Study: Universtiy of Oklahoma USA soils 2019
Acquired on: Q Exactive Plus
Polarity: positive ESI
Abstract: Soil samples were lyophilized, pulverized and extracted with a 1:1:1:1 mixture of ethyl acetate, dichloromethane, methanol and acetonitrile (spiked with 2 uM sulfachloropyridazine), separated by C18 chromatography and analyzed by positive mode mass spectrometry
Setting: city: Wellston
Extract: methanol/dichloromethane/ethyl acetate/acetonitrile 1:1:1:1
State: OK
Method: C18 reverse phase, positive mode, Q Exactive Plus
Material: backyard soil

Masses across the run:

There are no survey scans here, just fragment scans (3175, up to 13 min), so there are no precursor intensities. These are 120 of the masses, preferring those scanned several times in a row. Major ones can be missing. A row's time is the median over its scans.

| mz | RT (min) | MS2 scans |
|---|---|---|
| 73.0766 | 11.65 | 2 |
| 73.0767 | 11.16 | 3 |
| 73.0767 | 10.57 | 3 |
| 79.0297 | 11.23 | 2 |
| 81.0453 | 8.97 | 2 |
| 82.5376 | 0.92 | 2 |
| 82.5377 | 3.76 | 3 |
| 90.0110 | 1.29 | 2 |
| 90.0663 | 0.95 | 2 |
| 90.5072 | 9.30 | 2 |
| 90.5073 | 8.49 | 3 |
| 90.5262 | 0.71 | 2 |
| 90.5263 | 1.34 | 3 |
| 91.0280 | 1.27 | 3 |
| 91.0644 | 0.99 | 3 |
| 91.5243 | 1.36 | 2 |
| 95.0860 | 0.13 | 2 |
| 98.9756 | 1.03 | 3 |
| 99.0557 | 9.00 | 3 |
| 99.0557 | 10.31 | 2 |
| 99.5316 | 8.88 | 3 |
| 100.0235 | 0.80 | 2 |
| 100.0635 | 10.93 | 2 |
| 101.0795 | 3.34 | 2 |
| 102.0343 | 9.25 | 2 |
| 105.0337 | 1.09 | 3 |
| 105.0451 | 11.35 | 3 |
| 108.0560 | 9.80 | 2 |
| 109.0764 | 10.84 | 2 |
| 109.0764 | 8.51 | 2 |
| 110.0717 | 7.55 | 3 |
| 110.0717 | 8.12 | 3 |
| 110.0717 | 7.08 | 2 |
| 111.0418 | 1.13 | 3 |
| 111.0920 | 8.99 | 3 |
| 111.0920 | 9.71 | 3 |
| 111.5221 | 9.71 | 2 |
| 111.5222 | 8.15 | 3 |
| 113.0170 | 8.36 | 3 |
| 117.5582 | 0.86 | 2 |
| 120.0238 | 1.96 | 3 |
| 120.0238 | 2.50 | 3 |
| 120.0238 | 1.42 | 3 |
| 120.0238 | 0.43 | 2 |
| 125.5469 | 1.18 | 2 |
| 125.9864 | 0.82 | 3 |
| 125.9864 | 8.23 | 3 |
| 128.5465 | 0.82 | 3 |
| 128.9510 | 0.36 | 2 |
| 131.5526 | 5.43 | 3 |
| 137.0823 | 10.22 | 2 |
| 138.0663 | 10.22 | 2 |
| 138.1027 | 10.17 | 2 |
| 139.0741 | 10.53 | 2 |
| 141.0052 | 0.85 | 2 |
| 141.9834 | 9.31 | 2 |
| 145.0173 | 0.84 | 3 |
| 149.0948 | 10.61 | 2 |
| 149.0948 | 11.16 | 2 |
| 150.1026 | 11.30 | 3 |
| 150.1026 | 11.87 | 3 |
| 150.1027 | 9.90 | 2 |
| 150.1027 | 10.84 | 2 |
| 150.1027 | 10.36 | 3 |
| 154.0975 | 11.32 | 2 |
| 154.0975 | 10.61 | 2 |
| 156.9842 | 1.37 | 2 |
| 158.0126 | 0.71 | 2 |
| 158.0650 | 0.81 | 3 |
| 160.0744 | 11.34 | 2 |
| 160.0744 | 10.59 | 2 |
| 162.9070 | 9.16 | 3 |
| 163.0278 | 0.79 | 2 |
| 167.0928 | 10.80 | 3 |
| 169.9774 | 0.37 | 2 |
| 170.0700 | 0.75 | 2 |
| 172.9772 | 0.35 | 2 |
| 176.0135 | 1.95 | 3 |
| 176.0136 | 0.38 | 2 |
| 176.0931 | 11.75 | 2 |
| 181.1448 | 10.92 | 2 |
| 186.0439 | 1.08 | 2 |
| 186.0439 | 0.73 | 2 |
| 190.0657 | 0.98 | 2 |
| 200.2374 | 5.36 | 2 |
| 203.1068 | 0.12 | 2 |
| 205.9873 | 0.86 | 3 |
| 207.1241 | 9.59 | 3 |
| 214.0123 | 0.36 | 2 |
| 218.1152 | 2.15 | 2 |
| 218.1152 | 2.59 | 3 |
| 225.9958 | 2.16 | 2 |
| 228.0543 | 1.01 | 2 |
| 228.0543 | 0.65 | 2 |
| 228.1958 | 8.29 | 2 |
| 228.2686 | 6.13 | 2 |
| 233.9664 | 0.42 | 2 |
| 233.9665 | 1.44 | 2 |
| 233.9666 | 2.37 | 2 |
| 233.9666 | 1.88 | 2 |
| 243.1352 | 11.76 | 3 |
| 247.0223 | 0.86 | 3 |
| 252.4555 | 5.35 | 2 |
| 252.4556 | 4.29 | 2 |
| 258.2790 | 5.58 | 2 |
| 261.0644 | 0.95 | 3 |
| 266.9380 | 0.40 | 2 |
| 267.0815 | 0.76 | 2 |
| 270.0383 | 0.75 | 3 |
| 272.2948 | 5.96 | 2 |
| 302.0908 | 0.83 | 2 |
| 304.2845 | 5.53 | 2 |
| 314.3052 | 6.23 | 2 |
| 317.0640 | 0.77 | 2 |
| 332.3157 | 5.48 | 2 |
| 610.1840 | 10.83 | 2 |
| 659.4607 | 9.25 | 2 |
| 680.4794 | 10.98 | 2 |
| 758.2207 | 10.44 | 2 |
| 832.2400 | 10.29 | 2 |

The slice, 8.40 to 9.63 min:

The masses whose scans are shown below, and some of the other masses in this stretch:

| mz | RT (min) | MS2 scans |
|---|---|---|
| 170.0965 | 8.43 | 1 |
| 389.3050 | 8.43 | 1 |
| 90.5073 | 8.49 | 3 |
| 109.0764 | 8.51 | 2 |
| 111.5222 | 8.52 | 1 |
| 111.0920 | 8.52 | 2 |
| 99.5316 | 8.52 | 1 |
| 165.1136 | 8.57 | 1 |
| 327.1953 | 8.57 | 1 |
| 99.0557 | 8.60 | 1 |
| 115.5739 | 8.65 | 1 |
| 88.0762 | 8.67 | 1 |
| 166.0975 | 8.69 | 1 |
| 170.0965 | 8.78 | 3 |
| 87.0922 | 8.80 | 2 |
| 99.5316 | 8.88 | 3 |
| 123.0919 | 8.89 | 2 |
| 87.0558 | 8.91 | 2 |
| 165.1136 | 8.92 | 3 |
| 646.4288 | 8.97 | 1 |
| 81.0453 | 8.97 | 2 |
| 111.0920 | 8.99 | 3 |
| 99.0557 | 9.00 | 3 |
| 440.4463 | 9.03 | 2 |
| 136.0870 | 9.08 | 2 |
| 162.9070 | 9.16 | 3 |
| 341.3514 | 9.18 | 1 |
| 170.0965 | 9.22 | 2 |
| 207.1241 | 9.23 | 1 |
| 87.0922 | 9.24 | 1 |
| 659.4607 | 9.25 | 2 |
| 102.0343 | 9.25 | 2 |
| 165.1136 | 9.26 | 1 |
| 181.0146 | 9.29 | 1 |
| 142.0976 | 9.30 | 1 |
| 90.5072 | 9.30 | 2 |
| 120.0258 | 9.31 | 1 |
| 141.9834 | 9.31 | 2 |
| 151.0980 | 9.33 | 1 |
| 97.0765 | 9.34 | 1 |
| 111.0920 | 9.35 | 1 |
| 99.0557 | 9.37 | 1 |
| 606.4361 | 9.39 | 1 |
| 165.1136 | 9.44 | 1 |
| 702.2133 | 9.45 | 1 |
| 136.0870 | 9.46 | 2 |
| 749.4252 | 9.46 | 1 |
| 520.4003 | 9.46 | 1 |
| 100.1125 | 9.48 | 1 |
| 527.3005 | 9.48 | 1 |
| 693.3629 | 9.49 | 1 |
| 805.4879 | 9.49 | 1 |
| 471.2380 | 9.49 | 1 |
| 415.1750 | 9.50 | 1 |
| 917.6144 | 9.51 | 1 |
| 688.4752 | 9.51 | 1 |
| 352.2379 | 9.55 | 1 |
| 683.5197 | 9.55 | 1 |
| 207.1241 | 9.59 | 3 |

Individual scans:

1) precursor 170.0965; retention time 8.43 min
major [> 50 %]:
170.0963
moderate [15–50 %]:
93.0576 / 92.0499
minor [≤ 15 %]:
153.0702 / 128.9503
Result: Assigned ions: 153.0702 C12H9+, 92.0499 C6H6N+. The ion is C12H12N+. Estimated probability 1.00. Class: Benzene and substituted derivatives.

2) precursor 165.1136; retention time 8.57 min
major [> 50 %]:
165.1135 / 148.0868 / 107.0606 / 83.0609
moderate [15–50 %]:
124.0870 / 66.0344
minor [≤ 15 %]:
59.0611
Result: The ion is C8H13N4+. Estimated probability 1.00.

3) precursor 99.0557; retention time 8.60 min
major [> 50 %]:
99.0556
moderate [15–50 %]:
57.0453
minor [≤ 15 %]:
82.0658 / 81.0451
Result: Peaks explained: 81.0451 C4H5N2+, 57.0453 C2H5N2+. C4H7N2O+; most likely C4H6N2O as [M+H]+. No structure assigned. Estimated probability 0.93.

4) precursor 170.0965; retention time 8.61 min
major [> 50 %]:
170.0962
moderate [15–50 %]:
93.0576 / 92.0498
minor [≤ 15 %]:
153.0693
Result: Peaks explained: 153.0693 C12H9+, 92.0498 C6H6N+. The ion is C12H12N+. Estimated probability 1.00. Class: Benzene and substituted derivatives.

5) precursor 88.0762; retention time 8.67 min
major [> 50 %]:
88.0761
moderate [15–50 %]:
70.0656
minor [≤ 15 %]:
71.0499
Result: Fragments: 71.0499 C4H7O+, 70.0656 C4H8N+. C4H10NO+; most likely C4H9NO as [M+H]+. No structure assigned. Estimated probability 0.95.
Ranked candidates for C4H9NO [M+H]+:
- 3-iminobutan-2-ol, CC(=N)C(C)O: 0.13
- 4-iminobutan-2-ol, CC(O)CC=N: 0.08
- 4-iminobutan-1-ol, N=CCCCO: 0.05
- something else: 0.74

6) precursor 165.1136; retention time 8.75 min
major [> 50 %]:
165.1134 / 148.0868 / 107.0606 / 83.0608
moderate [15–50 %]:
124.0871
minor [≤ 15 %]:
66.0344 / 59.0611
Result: Fragment formulas: 148.0868 C8H10N3+, 124.0871 C6H10N3+, 107.0606 C6H7N2+, 83.0608 C4H7N2+. The ion is C8H13N4+. Estimated probability 1.00.

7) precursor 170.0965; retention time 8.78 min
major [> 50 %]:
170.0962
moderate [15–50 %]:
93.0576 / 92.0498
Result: The ion is C12H12N+. Estimated probability 1.00. Class: Benzene and substituted derivatives.

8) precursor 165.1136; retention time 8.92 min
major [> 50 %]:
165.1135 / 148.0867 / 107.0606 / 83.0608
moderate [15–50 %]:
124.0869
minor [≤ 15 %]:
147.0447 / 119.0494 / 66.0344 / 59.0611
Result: Peaks explained: 148.0867 C8H10N3+, 107.0606 C6H7N2+, 83.0608 C4H7N2+. The ion is C8H13N4+. Estimated probability 1.00.

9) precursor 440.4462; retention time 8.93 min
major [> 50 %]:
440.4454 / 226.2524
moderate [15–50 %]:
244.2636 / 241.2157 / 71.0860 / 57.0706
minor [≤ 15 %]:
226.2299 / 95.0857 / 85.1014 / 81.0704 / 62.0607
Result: Peaks explained: 241.2157 C15H29O2+, 226.2524 C15H32N+, 57.0706 C4H9+. C28H58NO2+; most likely C28H57NO2 as [M+H]+. No structure assigned. Estimated probability 0.99. Class: Fatty Acyls.

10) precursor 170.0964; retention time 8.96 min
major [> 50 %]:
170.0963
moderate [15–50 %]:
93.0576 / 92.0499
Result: The ion is C12H12N+. Estimated probability 1.00. Class: Benzene and substituted derivatives.

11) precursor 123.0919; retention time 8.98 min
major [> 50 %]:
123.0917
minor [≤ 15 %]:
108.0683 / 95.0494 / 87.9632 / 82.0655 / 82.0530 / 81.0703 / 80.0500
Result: Assigned product ions: 82.0655 C5H8N+, 81.0703 C6H9+, 80.0500 C5H6N+. The ion is C7H11N2+. Estimated probability 0.99.

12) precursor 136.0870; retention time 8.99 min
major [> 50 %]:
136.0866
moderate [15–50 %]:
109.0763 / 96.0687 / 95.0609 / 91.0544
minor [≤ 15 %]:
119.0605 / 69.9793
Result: Peaks explained: 119.0605 C7H7N2+, 109.0763 C6H9N2+, 95.0609 C5H7N2+. The ion is C7H10N3+. Estimated probability 1.00.

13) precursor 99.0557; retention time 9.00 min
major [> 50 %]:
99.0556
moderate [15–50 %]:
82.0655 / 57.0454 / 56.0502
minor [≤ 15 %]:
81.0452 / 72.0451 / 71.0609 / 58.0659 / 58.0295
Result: Fragments: 81.0452 C4H5N2+, 57.0454 C2H5N2+, 56.0502 C3H6N+. C4H7N2O+; most likely C4H6N2O as [M+H]+. No structure assigned. Estimated probability 0.91.

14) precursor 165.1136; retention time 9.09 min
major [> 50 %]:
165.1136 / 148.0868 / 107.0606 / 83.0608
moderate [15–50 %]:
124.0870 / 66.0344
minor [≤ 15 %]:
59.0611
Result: Fragments: 148.0868 C8H10N3+, 124.0870 C6H10N3+, 107.0606 C6H7N2+, 83.0608 C4H7N2+, 66.0344 C4H4N+, 59.0611 C2H7N2+. The ion is C8H13N4+. Estimated probability 1.00.

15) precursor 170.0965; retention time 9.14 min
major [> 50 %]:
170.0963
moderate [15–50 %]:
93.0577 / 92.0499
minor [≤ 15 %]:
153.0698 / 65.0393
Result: Assigned ions: 153.0698 C12H9+, 92.0499 C6H6N+, 65.0393 C5H5+. The ion is C12H12N+. Estimated probability 1.00. Class: Benzene and substituted derivatives.

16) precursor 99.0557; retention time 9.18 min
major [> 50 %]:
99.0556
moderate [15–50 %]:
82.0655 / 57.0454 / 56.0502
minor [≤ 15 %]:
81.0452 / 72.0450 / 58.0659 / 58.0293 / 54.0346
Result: Fragments: 81.0452 C4H5N2+, 72.0450 C3H6NO+, 58.0293 C2H4NO+, 57.0454 C2H5N2+, 56.0502 C3H6N+, 54.0346 C3H4N+. The ion is C4H7N2O+. Estimated probability 1.00.

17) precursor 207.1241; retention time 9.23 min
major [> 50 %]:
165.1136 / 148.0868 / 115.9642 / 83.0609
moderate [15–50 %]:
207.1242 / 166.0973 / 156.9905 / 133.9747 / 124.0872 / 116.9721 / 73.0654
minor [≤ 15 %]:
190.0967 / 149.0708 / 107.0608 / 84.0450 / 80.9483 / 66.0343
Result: Assigned product ions: 165.1136 C8H13N4+, 148.0868 C8H10N3+, 124.0872 C6H10N3+, 83.0609 C4H7N2+. The ion is C10H15N4O+. Estimated probability 0.95.

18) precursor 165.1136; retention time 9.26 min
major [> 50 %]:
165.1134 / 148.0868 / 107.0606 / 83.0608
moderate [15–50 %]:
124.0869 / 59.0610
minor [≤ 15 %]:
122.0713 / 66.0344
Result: Fragment formulas: 148.0868 C8H10N3+, 107.0606 C6H7N2+, 83.0608 C4H7N2+. The ion is C8H13N4+. Estimated probability 1.00.

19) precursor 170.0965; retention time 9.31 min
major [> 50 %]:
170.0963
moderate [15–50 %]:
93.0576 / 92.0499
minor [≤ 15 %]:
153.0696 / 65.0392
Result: Assigned product ions: 153.0696 C12H9+, 92.0499 C6H6N+, 65.0392 C5H5+. The ion is C12H12N+. Estimated probability 1.00. Class: Benzene and substituted derivatives.

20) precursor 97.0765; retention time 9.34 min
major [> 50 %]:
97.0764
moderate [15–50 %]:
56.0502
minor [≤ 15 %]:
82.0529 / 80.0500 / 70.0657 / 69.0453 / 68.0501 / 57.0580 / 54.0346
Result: Fragments: 80.0500 C5H6N+, 70.0657 C4H8N+, 56.0502 C3H6N+. The ion is C5H9N2+. Estimated probability 1.00.

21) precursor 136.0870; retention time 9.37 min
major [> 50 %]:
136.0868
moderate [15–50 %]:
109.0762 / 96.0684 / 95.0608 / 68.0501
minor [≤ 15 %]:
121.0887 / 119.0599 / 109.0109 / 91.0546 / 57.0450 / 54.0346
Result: Peaks explained: 119.0599 C7H7N2+, 109.0762 C6H9N2+, 95.0608 C5H7N2+, 68.0501 C4H6N+, 57.0450 C2H5N2+, 54.0346 C3H4N+. The ion is C7H10N3+. Estimated probability 1.00.

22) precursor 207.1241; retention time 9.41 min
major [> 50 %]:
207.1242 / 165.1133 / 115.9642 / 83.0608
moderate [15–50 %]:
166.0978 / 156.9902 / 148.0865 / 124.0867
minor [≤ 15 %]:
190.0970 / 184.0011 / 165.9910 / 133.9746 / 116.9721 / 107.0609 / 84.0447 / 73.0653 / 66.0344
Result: Peaks explained: 165.1133 C8H13N4+, 124.0867 C6H10N3+, 83.0608 C4H7N2+. The ion is C10H15N4O+. Estimated probability 0.95.

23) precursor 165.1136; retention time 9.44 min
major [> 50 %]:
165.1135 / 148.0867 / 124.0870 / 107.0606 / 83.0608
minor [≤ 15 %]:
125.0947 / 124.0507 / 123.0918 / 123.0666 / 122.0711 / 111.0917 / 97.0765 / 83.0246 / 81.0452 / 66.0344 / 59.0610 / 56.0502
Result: Assigned product ions: 148.0867 C8H10N3+, 107.0606 C6H7N2+, 83.0608 C4H7N2+. The ion is C8H13N4+. Estimated probability 1.00.

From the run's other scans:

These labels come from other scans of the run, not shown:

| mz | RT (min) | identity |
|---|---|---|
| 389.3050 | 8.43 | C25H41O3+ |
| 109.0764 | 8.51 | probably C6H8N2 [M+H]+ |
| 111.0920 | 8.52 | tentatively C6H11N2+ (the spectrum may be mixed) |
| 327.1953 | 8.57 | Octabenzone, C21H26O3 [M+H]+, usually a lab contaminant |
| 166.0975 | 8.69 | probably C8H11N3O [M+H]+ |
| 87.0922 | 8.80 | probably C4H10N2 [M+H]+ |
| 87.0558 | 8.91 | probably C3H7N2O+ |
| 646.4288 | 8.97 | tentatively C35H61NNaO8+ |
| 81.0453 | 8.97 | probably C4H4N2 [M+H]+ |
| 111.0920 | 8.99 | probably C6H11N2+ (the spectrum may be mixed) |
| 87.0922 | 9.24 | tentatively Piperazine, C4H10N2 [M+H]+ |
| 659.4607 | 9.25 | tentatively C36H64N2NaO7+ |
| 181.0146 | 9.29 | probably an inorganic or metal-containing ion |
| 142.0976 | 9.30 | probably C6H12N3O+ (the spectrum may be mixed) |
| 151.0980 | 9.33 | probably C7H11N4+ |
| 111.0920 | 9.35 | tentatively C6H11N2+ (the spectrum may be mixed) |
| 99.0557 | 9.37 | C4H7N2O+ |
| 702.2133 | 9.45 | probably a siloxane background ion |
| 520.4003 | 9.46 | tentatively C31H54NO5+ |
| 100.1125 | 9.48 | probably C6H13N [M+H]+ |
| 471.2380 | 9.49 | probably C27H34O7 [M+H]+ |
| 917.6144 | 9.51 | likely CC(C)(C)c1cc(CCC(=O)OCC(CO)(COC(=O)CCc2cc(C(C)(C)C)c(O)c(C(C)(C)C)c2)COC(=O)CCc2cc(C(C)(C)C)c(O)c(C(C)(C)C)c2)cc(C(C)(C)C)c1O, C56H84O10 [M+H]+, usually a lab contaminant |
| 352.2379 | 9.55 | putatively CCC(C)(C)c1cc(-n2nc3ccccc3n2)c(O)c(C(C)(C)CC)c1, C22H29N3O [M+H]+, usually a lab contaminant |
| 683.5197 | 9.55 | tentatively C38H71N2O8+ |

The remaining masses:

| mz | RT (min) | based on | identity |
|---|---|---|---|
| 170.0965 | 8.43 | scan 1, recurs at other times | C12H12N+ (perhaps background, or a peak's tail) |
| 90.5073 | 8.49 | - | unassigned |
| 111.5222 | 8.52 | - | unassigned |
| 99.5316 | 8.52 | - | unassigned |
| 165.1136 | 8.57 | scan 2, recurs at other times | C8H13N4+ (perhaps background, or a peak's tail) |
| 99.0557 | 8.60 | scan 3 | probably C4H6N2O [M+H]+ |
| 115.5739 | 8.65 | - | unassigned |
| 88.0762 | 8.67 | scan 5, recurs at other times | probably C4H9NO [M+H]+ (perhaps background, or a peak's tail) |
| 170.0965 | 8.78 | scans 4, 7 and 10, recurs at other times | C12H12N+ (perhaps background, or a peak's tail) |
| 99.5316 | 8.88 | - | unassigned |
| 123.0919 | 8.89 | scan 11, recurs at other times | C7H11N2+ (perhaps background, or a peak's tail) |
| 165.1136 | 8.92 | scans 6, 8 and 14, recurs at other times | C8H13N4+ (perhaps background, or a peak's tail) |
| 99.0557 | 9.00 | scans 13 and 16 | probably C4H6N2O [M+H]+ |
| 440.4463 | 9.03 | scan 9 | probably C28H57NO2 [M+H]+ |
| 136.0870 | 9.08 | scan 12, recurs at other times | C7H10N3+ (perhaps background, or a peak's tail) |
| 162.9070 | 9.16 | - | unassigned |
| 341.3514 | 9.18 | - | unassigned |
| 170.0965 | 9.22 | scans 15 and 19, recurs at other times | C12H12N+ (perhaps background, or a peak's tail) |
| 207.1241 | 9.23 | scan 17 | C10H15N4O+ |
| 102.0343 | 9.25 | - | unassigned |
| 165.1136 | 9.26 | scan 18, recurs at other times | C8H13N4+ (perhaps background, or a peak's tail) |
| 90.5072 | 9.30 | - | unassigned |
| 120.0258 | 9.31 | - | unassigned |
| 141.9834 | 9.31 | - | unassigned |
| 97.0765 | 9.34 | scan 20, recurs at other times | C5H9N2+ (perhaps background, or a peak's tail) |
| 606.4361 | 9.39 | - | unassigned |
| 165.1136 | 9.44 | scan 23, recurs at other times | C8H13N4+ (perhaps background, or a peak's tail) |
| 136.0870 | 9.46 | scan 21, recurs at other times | C7H10N3+ (perhaps background, or a peak's tail) |
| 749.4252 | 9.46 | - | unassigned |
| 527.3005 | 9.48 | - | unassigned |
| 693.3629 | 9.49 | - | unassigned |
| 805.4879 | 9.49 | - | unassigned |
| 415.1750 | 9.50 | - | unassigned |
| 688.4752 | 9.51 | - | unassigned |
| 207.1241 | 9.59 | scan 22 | C10H15N4O+ |